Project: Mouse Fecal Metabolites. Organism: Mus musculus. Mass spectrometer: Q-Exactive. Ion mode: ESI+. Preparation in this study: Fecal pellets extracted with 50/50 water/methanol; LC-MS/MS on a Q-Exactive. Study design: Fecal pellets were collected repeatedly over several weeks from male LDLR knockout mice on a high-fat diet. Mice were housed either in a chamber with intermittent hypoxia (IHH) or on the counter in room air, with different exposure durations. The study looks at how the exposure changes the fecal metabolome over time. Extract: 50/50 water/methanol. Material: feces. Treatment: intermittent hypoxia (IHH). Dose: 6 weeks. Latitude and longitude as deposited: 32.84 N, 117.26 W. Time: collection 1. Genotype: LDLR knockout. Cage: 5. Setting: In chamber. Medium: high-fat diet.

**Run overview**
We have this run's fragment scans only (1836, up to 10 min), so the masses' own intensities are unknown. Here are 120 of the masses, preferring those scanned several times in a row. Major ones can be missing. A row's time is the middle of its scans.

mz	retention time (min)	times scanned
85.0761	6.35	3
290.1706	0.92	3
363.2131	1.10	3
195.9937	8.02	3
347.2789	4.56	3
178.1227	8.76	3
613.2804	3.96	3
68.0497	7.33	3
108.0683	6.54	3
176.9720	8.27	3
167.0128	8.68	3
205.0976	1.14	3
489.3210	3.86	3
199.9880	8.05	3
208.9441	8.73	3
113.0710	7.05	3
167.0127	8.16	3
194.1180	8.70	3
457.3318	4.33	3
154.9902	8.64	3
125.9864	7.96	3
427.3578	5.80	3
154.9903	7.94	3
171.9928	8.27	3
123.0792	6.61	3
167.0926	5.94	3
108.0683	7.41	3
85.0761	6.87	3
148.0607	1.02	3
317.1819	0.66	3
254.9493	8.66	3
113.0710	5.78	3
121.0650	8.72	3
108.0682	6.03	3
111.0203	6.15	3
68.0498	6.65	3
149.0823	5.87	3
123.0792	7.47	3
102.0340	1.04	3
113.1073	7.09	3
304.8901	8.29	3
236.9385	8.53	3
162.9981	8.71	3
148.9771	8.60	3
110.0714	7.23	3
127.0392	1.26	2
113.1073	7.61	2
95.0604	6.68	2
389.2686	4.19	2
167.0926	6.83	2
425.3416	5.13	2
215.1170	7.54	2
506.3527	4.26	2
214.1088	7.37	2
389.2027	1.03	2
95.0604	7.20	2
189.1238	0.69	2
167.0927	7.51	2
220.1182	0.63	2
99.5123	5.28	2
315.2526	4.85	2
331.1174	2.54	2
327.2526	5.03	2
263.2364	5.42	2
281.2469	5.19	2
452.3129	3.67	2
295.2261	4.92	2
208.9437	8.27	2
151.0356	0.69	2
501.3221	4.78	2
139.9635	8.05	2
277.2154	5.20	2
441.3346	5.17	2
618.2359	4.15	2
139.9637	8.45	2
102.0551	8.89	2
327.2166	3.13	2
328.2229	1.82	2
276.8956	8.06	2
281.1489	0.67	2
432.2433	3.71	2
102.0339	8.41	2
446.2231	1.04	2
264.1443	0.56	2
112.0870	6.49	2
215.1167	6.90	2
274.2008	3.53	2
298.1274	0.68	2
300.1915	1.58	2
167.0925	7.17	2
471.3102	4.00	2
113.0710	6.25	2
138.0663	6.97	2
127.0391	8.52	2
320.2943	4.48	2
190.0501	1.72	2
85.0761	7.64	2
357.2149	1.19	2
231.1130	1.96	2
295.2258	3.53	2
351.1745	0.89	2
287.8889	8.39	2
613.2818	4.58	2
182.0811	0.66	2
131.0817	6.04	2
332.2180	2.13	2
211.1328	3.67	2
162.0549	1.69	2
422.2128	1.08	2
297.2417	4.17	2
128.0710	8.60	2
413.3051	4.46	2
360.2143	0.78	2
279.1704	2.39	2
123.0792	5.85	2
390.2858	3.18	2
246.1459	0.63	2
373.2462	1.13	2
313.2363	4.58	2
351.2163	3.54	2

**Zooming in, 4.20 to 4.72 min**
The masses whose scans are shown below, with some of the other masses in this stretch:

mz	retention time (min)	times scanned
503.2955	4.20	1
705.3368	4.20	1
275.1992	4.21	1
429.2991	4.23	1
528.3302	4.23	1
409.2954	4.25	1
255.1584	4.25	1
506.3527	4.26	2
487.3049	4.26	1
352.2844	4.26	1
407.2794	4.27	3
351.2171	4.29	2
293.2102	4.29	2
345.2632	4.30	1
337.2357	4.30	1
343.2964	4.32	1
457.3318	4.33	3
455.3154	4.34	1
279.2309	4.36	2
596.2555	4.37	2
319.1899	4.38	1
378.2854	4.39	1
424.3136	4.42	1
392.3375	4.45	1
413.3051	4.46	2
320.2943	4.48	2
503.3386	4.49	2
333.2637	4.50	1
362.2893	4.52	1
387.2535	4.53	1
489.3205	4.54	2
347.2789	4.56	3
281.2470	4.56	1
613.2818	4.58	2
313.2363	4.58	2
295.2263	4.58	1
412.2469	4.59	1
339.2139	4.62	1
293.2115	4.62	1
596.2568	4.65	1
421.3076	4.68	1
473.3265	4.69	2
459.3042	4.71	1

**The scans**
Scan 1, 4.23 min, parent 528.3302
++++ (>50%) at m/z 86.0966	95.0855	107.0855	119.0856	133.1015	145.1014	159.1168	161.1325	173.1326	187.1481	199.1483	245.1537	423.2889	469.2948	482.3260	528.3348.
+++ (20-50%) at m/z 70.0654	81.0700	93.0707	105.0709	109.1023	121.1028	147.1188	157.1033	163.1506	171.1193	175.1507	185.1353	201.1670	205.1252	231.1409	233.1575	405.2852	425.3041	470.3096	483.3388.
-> C31H46NO6+; most likely C31H45NO6 as [M+H]+. No structure assigned.
Peak formulas, by exact mass: 528.3348 precursor | 482.3260 C30H44NO4+ | 469.2948 C29H41O5+ | 425.3041 C28H41O3+ | 423.2889 C28H39O3+ | 245.1537 C16H21O2+ | 199.1483 C15H19+ | 187.1481 C14H19+ | 173.1326 C13H17+ | 161.1325 C12H17+ | 159.1168 C12H15+ | 145.1014 C11H13+ | 133.1015 C10H13+ | 119.0856 C9H11+ | 109.1023 C8H13+ | 107.0855 C8H11+ | 105.0709 C8H9+ | 95.0855 C7H11+ | 93.0707 C7H9+ | 86.0966 C5H12N+ | 81.0700 C6H9+ | 70.0654 C4H8N+

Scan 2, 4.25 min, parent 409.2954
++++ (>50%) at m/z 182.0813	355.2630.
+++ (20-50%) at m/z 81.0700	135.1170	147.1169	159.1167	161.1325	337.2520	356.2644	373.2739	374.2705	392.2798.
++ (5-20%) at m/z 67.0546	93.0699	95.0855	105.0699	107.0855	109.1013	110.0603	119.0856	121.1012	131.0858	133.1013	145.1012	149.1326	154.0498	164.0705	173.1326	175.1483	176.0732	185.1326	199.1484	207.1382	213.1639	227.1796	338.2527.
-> [M+H]+ of C24H40O5: Muricholic acid, CC(CCC(=O)O)C1CCC2C3C(O)C(O)C4CC(O)CCC4(C)C3CCC12C, or an isomer much like it. Likely class: Steroids and steroid derivatives.
Peak formulas, by exact mass: 373.2739 C24H37O3+ | 355.2630 C24H35O2+ | 337.2520 C24H33O+ | 213.1639 C16H21+ | 207.1382 C13H19O2+ | 199.1484 C15H19+ | 185.1326 C14H17+ | 175.1483 C13H19+ | 173.1326 C13H17+ | 161.1325 C12H17+ | 159.1167 C12H15+ | 149.1326 C11H17+ | 147.1169 C11H15+ | 145.1012 C11H13+ | 135.1170 C10H15+ | 133.1013 C10H13+ | 131.0858 C10H11+ | 119.0856 C9H11+ | 109.1013 C8H13+ | 107.0855 C8H11+ | 105.0699 C8H9+ | 95.0855 C7H11+ | 93.0699 C7H9+ | 81.0700 C6H9+ | 67.0546 C5H7+
Possible structures for C24H40O5 [M+H]+ (probability): Muricholic acid, CC(CCC(=O)O)C1CCC2C3C(O)C(O)C4CC(O)CCC4(C)C3CCC12C, p=48% | 3beta,5alpha,6beta-Trihydroxycholan-24-oic Acid, CC(CCC(=O)O)C1CCC2C3CC(O)C4(O)CC(O)CCC4(C)C3CCC12C, p=7% | 1beta,3alpha,7alpha-Trihydroxy-5beta-cholan-24-oic Acid, CC(CCC(=O)O)C1CCC2C3C(O)CC4CC(O)CC(O)C4(C)C3CCC12C, p=5% | 3a,4b,7a-trihydroxy-5b-cholanoic acid, CC(CCC(=O)O)C1CCC2C3C(O)CC4C(O)C(O)CCC4(C)C3CCC12C, p=5% | 3alpha,12alpha,15alpha-Trihydroxy-5beta-cholan-24-oic Acid, CC(CCC(=O)O)C1CC(O)C2C3CCC4CC(O)CCC4(C)C3CC(O)C12C, p=3% | other, p=32%

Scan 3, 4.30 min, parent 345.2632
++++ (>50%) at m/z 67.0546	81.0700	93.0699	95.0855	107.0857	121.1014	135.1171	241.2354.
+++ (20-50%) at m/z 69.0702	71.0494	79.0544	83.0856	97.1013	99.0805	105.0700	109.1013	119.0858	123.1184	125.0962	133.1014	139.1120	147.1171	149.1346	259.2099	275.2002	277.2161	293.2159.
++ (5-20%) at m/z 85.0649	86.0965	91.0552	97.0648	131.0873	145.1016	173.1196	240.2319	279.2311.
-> Fragments with one fitting formula: 147.1171 C11H15+, 145.1016 C11H13+, 135.1171 C10H15+, 133.1014 C10H13+, 119.0858 C9H11+, 109.1013 C8H13+, 107.0857 C8H11+, 105.0700 C8H9+, 97.1013 C7H13+, 95.0855 C7H11+, 93.0699 C7H9+, 91.0552 C7H7+, 86.0965 C5H12N+, 83.0856 C6H11+, 81.0700 C6H9+, 79.0544 C6H7+, 69.0702 C5H9+, 67.0546 C5H7+. Often a marker: 91.0552 (benzyl or tropylium), 86.0965 (leucine or isoleucine immonium); isomers are possible.

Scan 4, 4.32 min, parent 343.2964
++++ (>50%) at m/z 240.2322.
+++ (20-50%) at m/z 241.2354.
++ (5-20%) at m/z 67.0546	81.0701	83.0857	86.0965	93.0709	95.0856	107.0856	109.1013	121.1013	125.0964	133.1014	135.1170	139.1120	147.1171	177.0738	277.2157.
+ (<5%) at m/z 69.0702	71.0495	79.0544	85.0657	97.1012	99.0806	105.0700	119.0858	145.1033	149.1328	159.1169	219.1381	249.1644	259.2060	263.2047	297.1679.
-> Best ion formula, uncertain: C19H39N2O3+. Likely class: Carboxylic acids and derivatives.
Peak formulas, by exact mass: 240.2322 C15H30NO+ | 149.1328 C11H17+ | 147.1171 C11H15+ | 139.1120 C9H15O+ | 135.1170 C10H15+ | 133.1014 C10H13+ | 125.0964 C8H13O+ | 119.0858 C9H11+ | 109.1013 C8H13+ | 107.0856 C8H11+ | 97.1012 C7H13+ | 95.0856 C7H11+ | 93.0709 C7H9+ | 86.0965 C5H12N+ | 83.0857 C6H11+ | 81.0701 C6H9+ | 79.0544 C6H7+ | 71.0495 C4H7O+ | 69.0702 C5H9+ | 67.0546 C5H7+

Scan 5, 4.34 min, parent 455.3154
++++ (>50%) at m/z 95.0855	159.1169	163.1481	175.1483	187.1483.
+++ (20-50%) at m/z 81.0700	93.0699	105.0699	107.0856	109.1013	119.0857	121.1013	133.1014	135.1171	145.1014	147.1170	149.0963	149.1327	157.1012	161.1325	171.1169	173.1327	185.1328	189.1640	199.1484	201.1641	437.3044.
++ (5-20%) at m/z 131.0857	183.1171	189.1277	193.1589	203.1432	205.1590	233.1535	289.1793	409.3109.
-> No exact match. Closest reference: enoxolone, CC1(C(=O)O)CCC2(C)CCC3(C)C(=CC(=O)C4C5(C)CCC(O)C(C)(C)C5CCC43C)C2C1 ([M+H-H2O]+ 453.3363), shifted by +1.9793 (+O -CH2). (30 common, 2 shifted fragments) Ion formula C29H43O4+. The scaffold is a hypothesis.
Peak formulas, by exact mass: 437.3044 C29H41O3+ | 409.3109 C28H41O2+ | 203.1432 C14H19O+ | 201.1641 C15H21+ | 199.1484 C15H19+ | 189.1640 C14H21+ | 189.1277 C13H17O+ | 187.1483 C14H19+ | 185.1328 C14H17+ | 183.1171 C14H15+ | 175.1483 C13H19+ | 173.1327 C13H17+ | 171.1169 C13H15+ | 163.1481 C12H19+ | 161.1325 C12H17+ | 159.1169 C12H15+ | 157.1012 C12H13+ | 149.1327 C11H17+ | 149.0963 C10H13O+ | 147.1170 C11H15+ | 145.1014 C11H13+ | 135.1171 C10H15+ | 133.1014 C10H13+ | 131.0857 C10H11+ | 119.0857 C9H11+ | 109.1013 C8H13+ | 107.0856 C8H11+ | 105.0699 C8H9+ | 95.0855 C7H11+ | 93.0699 C7H9+ | 81.0700 C6H9+

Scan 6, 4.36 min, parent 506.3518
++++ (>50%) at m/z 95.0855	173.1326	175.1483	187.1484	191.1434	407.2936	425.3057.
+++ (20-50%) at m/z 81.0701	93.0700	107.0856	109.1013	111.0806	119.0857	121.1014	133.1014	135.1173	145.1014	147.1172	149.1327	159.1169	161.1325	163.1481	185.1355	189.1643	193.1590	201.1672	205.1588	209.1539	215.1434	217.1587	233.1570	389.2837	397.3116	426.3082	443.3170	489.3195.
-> Fragments with one fitting formula: 173.1326 C13H17+, 163.1481 C12H19+, 161.1325 C12H17+, 159.1169 C12H15+, 149.1327 C11H17+, 147.1172 C11H15+, 145.1014 C11H13+, 135.1173 C10H15+, 133.1014 C10H13+, 119.0857 C9H11+, 109.1013 C8H13+, 107.0856 C8H11+, 95.0855 C7H11+, 93.0700 C7H9+, 81.0701 C6H9+.

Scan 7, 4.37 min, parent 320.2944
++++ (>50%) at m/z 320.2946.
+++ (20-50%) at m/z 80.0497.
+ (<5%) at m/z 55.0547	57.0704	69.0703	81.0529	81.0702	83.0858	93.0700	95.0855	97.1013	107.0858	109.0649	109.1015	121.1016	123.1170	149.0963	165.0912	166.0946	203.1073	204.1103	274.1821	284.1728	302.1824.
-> Ion formula C21H38NO+; adduct and structure open.
Peak formulas, by exact mass: 320.2946 precursor | 109.1015 C8H13+ | 97.1013 C7H13+ | 95.0855 C7H11+ | 83.0858 C6H11+ | 81.0702 C6H9+ | 80.0497 C5H6N+ | 69.0703 C5H9+ | 55.0547 C4H7+

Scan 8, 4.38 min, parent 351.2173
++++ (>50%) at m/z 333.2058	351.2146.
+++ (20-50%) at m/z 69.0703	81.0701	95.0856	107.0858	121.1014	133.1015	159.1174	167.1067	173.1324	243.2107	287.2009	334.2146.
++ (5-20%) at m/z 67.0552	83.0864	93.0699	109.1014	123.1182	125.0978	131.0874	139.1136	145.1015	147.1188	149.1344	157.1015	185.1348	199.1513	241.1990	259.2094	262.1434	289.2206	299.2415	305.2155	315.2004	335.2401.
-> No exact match. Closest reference: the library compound, CC1CCC2(CO)C(C(=O)O)=CCCC2C1(C)CCC(CO)CCO ([M+H-2H2O]+ 319.2268), shifted by +31.9898 (+O2). 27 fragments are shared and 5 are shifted. That gives C20H31O5+. The formula is firmer than the structure.
Peak formulas, by exact mass: 351.2146 precursor | 333.2058 C20H29O4+ | 287.2009 C19H27O2+ | 173.1324 C13H17+ | 167.1067 C10H15O2+ | 159.1174 C12H15+ | 157.1015 C12H13+ | 145.1015 C11H13+ | 133.1015 C10H13+ | 123.1182 C9H15+ | 109.1014 C8H13+ | 107.0858 C8H11+ | 95.0856 C7H11+ | 93.0699 C7H9+ | 81.0701 C6H9+ | 69.0703 C5H9+ | 67.0552 C5H7+

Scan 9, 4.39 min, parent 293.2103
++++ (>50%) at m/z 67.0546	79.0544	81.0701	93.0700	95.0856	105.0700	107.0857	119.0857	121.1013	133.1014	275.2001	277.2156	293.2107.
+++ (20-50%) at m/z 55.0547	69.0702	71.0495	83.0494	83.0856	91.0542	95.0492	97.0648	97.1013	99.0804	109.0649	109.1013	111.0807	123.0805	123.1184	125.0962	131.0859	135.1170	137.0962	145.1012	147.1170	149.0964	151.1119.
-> Ion formula C18H29O3+; adduct and structure open.
Peak formulas, by exact mass: 293.2107 precursor | 275.2001 C18H27O2+ | 151.1119 C10H15O+ | 149.0964 C10H13O+ | 147.1170 C11H15+ | 145.1012 C11H13+ | 137.0962 C9H13O+ | 135.1170 C10H15+ | 133.1014 C10H13+ | 131.0859 C10H11+ | 125.0962 C8H13O+ | 123.1184 C9H15+ | 123.0805 C8H11O+ | 119.0857 C9H11+ | 111.0807 C7H11O+ | 109.1013 C8H13+ | 109.0649 C7H9O+ | 107.0857 C8H11+ | 105.0700 C8H9+ | 99.0804 C6H11O+ | 97.1013 C7H13+ | 97.0648 C6H9O+ | 95.0856 C7H11+ | 95.0492 C6H7O+ | 93.0700 C7H9+ | 91.0542 C7H7+ | 83.0856 C6H11+ | 83.0494 C5H7O+ | 81.0701 C6H9+ | 79.0544 C6H7+ | 71.0495 C4H7O+ | 69.0702 C5H9+ | 67.0546 C5H7+ | 55.0547 C4H7+

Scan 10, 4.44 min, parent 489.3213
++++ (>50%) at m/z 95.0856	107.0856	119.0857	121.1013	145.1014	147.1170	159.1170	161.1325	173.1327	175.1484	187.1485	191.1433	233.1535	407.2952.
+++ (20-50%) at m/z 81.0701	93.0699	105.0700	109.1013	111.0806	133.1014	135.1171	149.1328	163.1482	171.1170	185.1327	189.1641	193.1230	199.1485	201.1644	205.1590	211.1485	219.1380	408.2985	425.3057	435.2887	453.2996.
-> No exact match. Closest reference: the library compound, CC1CCC2(C(=O)O)CCC3(C)C(=CCC4C5(C)C(O)C(O)C(O)C(C)(C)C5CCC43C)C2C1(C)O ([M+H]+ 505.3524), shifted by -16.0313 (-CH4). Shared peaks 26, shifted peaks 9. Ion C29H45O6+, neutral C29H44O6. The link is tentative.
Peak formulas, by exact mass: 453.2996 C29H41O4+ | 435.2887 C29H39O3+ | 425.3057 C28H41O3+ | 407.2952 C28H39O2+ | 205.1590 C14H21O+ | 201.1644 C15H21+ | 199.1485 C15H19+ | 191.1433 C13H19O+ | 189.1641 C14H21+ | 187.1485 C14H19+ | 185.1327 C14H17+ | 175.1484 C13H19+ | 173.1327 C13H17+ | 171.1170 C13H15+ | 163.1482 C12H19+ | 161.1325 C12H17+ | 159.1170 C12H15+ | 149.1328 C11H17+ | 147.1170 C11H15+ | 145.1014 C11H13+ | 135.1171 C10H15+ | 133.1014 C10H13+ | 119.0857 C9H11+ | 107.0856 C8H11+ | 105.0700 C8H9+ | 95.0856 C7H11+ | 93.0699 C7H9+

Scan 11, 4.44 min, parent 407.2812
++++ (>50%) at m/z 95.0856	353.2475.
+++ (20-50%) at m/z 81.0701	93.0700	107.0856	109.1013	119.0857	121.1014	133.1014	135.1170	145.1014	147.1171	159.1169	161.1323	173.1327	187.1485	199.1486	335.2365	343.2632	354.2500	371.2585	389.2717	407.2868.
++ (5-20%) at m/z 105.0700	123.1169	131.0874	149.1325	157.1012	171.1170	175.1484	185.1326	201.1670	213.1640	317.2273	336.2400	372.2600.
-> C24H39O5+; most likely C24H38O5 as [M+H]+. No structure assigned. Likely class: Steroids and steroid derivatives.
Peak formulas, by exact mass: 389.2717 C24H37O4+ | 371.2585 C24H35O3+ | 353.2475 C24H33O2+ | 343.2632 C23H35O2+ | 335.2365 C24H31O+ | 317.2273 C24H29+ | 213.1640 C16H21+ | 199.1486 C15H19+ | 187.1485 C14H19+ | 185.1326 C14H17+ | 175.1484 C13H19+ | 173.1327 C13H17+ | 171.1170 C13H15+ | 161.1323 C12H17+ | 159.1169 C12H15+ | 157.1012 C12H13+ | 149.1325 C11H17+ | 147.1171 C11H15+ | 145.1014 C11H13+ | 135.1170 C10H15+ | 133.1014 C10H13+ | 123.1169 C9H15+ | 119.0857 C9H11+ | 109.1013 C8H13+ | 107.0856 C8H11+ | 105.0700 C8H9+ | 95.0856 C7H11+ | 93.0700 C7H9+ | 81.0701 C6H9+

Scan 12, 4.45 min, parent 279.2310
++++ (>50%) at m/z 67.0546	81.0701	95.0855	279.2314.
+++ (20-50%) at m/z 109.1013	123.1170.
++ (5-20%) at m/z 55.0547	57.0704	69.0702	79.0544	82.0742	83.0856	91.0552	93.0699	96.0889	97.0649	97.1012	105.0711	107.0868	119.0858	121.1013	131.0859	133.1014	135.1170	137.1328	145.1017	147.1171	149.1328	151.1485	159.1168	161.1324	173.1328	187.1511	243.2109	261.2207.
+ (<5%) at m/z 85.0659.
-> Ion formula C18H31O2+; adduct and structure open. Likely class: Fatty Acyls.
Peak formulas, by exact mass: 279.2314 precursor | 261.2207 C18H29O+ | 243.2109 C18H27+ | 161.1324 C12H17+ | 151.1485 C11H19+ | 149.1328 C11H17+ | 147.1171 C11H15+ | 145.1017 C11H13+ | 137.1328 C10H17+ | 135.1170 C10H15+ | 133.1014 C10H13+ | 131.0859 C10H11+ | 123.1170 C9H15+ | 119.0858 C9H11+ | 109.1013 C8H13+ | 107.0868 C8H11+ | 105.0711 C8H9+ | 97.1012 C7H13+ | 97.0649 C6H9O+ | 95.0855 C7H11+ | 93.0699 C7H9+ | 91.0552 C7H7+ | 85.0659 C5H9O+ | 83.0856 C6H11+ | 81.0701 C6H9+ | 79.0544 C6H7+ | 69.0702 C5H9+ | 67.0546 C5H7+ | 57.0704 C4H9+ | 55.0547 C4H7+

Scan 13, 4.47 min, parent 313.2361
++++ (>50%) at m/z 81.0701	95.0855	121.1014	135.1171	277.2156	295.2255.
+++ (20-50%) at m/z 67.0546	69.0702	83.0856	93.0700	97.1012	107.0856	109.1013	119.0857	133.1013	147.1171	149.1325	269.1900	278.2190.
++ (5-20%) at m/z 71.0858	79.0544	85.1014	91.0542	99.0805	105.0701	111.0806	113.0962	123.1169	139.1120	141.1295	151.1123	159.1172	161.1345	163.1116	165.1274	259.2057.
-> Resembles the [M+H-H2O]+ spectrum of FA 18:2;O3 (m/z 311.2217); the precursor differs by +H2. (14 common, 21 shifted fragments) That gives C18H33O4+. Reads as two more hydrogens (a reduced form). The scaffold is a hypothesis.
Peak formulas, by exact mass: 295.2255 C18H31O3+ | 277.2156 C18H29O2+ | 259.2057 C18H27O+ | 165.1274 C11H17O+ | 163.1116 C11H15O+ | 159.1172 C12H15+ | 151.1123 C10H15O+ | 149.1325 C11H17+ | 147.1171 C11H15+ | 139.1120 C9H15O+ | 135.1171 C10H15+ | 133.1013 C10H13+ | 123.1169 C9H15+ | 119.0857 C9H11+ | 113.0962 C7H13O+ | 111.0806 C7H11O+ | 109.1013 C8H13+ | 107.0856 C8H11+ | 105.0701 C8H9+ | 99.0805 C6H11O+ | 97.1012 C7H13+ | 95.0855 C7H11+ | 93.0700 C7H9+ | 91.0542 C7H7+ | 85.1014 C6H13+ | 83.0856 C6H11+ | 81.0701 C6H9+ | 79.0544 C6H7+ | 71.0858 C5H11+ | 69.0702 C5H9+ | 67.0546 C5H7+

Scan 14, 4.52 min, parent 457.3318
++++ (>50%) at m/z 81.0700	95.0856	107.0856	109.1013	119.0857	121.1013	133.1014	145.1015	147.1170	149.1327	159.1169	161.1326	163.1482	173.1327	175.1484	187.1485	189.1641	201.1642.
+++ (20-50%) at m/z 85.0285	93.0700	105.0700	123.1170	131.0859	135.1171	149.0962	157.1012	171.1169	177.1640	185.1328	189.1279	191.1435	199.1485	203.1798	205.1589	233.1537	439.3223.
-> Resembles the [M+H]+ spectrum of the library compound (CC(=CCCC(C)C1CCC2(C)C3=CCC4C(C)(C)C(=O)CCC4(C)C3CCC12C)C(=O)O, m/z 455.3520); the precursor differs by +O -CH2. (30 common, 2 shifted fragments) Ion C29H45O4+, neutral C29H44O4. The scaffold is a hypothesis.
Peak formulas, by exact mass: 439.3223 C29H43O3+ | 205.1589 C14H21O+ | 203.1798 C15H23+ | 201.1642 C15H21+ | 199.1485 C15H19+ | 191.1435 C13H19O+ | 189.1641 C14H21+ | 189.1279 C13H17O+ | 187.1485 C14H19+ | 175.1484 C13H19+ | 173.1327 C13H17+ | 171.1169 C13H15+ | 163.1482 C12H19+ | 161.1326 C12H17+ | 159.1169 C12H15+ | 149.1327 C11H17+ | 149.0962 C10H13O+ | 147.1170 C11H15+ | 145.1015 C11H13+ | 135.1171 C10H15+ | 133.1014 C10H13+ | 131.0859 C10H11+ | 123.1170 C9H15+ | 119.0857 C9H11+ | 109.1013 C8H13+ | 107.0856 C8H11+ | 105.0700 C8H9+ | 95.0856 C7H11+ | 93.0700 C7H9+ | 81.0700 C6H9+

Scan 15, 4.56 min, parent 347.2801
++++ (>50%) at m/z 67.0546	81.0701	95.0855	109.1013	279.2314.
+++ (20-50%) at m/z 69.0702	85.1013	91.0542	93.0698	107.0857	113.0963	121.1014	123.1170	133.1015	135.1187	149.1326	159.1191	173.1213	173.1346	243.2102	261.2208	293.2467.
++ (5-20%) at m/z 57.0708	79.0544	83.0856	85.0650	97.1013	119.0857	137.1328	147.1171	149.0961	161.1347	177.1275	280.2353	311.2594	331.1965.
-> C19H39O5+; most likely C19H38O5 as [M+H]+. No structure assigned. Likely class: Fatty Acyls.
Peak formulas, by exact mass: 311.2594 C19H35O3+ | 293.2467 C19H33O2+ | 279.2314 C18H31O2+ | 261.2208 C18H29O+ | 243.2102 C18H27+ | 177.1275 C12H17O+ | 149.1326 C11H17+ | 149.0961 C10H13O+ | 147.1171 C11H15+ | 137.1328 C10H17+ | 133.1015 C10H13+ | 123.1170 C9H15+ | 119.0857 C9H11+ | 113.0963 C7H13O+ | 109.1013 C8H13+ | 107.0857 C8H11+ | 97.1013 C7H13+ | 95.0855 C7H11+ | 93.0698 C7H9+ | 91.0542 C7H7+ | 85.1013 C6H13+ | 85.0650 C5H9O+ | 83.0856 C6H11+ | 81.0701 C6H9+ | 79.0544 C6H7+ | 69.0702 C5H9+ | 67.0546 C5H7+ | 57.0708 C4H9+

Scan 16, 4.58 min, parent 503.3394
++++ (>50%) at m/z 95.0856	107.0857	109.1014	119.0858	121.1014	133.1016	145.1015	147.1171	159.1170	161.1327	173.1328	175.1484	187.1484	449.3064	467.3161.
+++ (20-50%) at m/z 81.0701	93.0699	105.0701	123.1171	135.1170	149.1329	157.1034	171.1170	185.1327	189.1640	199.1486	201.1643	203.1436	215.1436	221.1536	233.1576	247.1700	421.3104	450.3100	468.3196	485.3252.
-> C30H47O6+; most likely C30H46O6 as [M+H]+. No structure assigned.
Peak formulas, by exact mass: 485.3252 C30H45O5+ | 467.3161 C30H43O4+ | 449.3064 C30H41O3+ | 421.3104 C29H41O2+ | 247.1700 C16H23O2+ | 221.1536 C14H21O2+ | 215.1436 C15H19O+ | 203.1436 C14H19O+ | 201.1643 C15H21+ | 199.1486 C15H19+ | 189.1640 C14H21+ | 187.1484 C14H19+ | 185.1327 C14H17+ | 175.1484 C13H19+ | 173.1328 C13H17+ | 171.1170 C13H15+ | 161.1327 C12H17+ | 159.1170 C12H15+ | 149.1329 C11H17+ | 147.1171 C11H15+ | 145.1015 C11H13+ | 135.1170 C10H15+ | 133.1016 C10H13+ | 123.1171 C9H15+ | 119.0858 C9H11+ | 109.1014 C8H13+ | 107.0857 C8H11+ | 105.0701 C8H9+ | 95.0856 C7H11+ | 93.0699 C7H9+ | 81.0701 C6H9+

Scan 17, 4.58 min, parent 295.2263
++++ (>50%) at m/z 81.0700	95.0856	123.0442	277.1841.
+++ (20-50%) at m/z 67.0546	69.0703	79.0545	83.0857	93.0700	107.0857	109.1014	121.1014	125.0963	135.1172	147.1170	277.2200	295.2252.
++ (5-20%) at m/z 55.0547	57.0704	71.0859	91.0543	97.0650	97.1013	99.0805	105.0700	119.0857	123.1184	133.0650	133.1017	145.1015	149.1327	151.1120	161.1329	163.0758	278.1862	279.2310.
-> Ion formula C18H31O3+; adduct and structure open.
Peak formulas, by exact mass: 295.2252 precursor | 161.1329 C12H17+ | 151.1120 C10H15O+ | 149.1327 C11H17+ | 147.1170 C11H15+ | 145.1015 C11H13+ | 135.1172 C10H15+ | 133.1017 C10H13+ | 133.0650 C9H9O+ | 125.0963 C8H13O+ | 123.0442 C7H7O2+ | 119.0857 C9H11+ | 109.1014 C8H13+ | 107.0857 C8H11+ | 105.0700 C8H9+ | 99.0805 C6H11O+ | 97.1013 C7H13+ | 97.0650 C6H9O+ | 95.0856 C7H11+ | 93.0700 C7H9+ | 91.0543 C7H7+ | 83.0857 C6H11+ | 81.0700 C6H9+ | 79.0545 C6H7+ | 71.0859 C5H11+ | 69.0703 C5H9+ | 67.0546 C5H7+ | 57.0704 C4H9+ | 55.0547 C4H7+

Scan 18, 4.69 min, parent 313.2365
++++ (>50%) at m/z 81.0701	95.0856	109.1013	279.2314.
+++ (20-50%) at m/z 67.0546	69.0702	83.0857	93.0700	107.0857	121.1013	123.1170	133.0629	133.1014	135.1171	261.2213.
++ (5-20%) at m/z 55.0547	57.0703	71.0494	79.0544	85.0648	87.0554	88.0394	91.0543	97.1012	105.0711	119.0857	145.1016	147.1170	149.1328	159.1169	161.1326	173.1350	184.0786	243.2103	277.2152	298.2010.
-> Ion formula C18H33O4+; adduct and structure open.
Peak formulas, by exact mass: 277.2152 C18H29O2+ | 161.1326 C12H17+ | 159.1169 C12H15+ | 149.1328 C11H17+ | 147.1170 C11H15+ | 145.1016 C11H13+ | 135.1171 C10H15+ | 133.1014 C10H13+ | 123.1170 C9H15+ | 119.0857 C9H11+ | 109.1013 C8H13+ | 107.0857 C8H11+ | 105.0711 C8H9+ | 97.1012 C7H13+ | 95.0856 C7H11+ | 93.0700 C7H9+ | 91.0543 C7H7+ | 85.0648 C5H9O+ | 83.0857 C6H11+ | 81.0701 C6H9+ | 79.0544 C6H7+ | 71.0494 C4H7O+ | 69.0702 C5H9+ | 67.0546 C5H7+ | 57.0703 C4H9+ | 55.0547 C4H7+

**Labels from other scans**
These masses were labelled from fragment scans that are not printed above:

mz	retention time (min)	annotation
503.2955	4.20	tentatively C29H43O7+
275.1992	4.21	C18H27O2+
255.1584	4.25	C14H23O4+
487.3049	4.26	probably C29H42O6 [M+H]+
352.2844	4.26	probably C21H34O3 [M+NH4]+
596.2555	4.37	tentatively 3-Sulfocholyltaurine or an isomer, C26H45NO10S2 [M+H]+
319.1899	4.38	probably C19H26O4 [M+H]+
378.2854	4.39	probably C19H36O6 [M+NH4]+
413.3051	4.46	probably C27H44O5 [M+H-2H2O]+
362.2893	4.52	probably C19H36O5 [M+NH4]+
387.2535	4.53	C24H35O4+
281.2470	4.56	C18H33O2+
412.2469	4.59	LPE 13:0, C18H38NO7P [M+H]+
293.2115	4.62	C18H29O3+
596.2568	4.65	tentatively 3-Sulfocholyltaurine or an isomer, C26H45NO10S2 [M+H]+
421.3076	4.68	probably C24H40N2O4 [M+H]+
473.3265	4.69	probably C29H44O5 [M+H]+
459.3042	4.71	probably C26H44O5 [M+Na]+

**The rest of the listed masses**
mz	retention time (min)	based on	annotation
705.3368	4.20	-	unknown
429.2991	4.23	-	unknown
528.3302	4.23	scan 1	probably C31H45NO6 [M+H]+
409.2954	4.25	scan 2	Muricholic acid or an isomer, C24H40O5 [M+H]+
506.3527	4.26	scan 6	unknown
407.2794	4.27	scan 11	probably C24H38O5 [M+H]+
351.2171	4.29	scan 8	C20H31O5+
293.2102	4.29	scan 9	C18H29O3+
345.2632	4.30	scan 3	unknown
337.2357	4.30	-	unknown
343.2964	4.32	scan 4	tentatively C19H39N2O3+
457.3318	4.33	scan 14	probably C29H44O4 [M+H]+
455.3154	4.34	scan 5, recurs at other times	C29H43O4+ (perhaps background, or a peak's tail)
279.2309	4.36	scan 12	C18H31O2+
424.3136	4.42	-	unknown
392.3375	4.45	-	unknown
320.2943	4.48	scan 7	C21H38NO+
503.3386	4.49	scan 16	probably C30H46O6 [M+H]+
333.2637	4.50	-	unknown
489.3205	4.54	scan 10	probably C29H44O6 [M+H]+
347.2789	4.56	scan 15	probably C19H38O5 [M+H]+
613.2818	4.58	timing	probably [M+NH4]+ of the molecule that gives 596.2568 (tentatively 3-Sulfocholyltaurine or an isomer)
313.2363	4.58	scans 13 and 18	C18H33O4+
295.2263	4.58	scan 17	C18H31O3+
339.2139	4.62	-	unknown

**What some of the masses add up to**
- At 4.65 min, 2 masses probably come from one molecule, tentatively 3-Sulfocholyltaurine or an isomer (C26H45NO10S2): 596.2568 [M+H]+ and 613.2818 [M+NH4]+.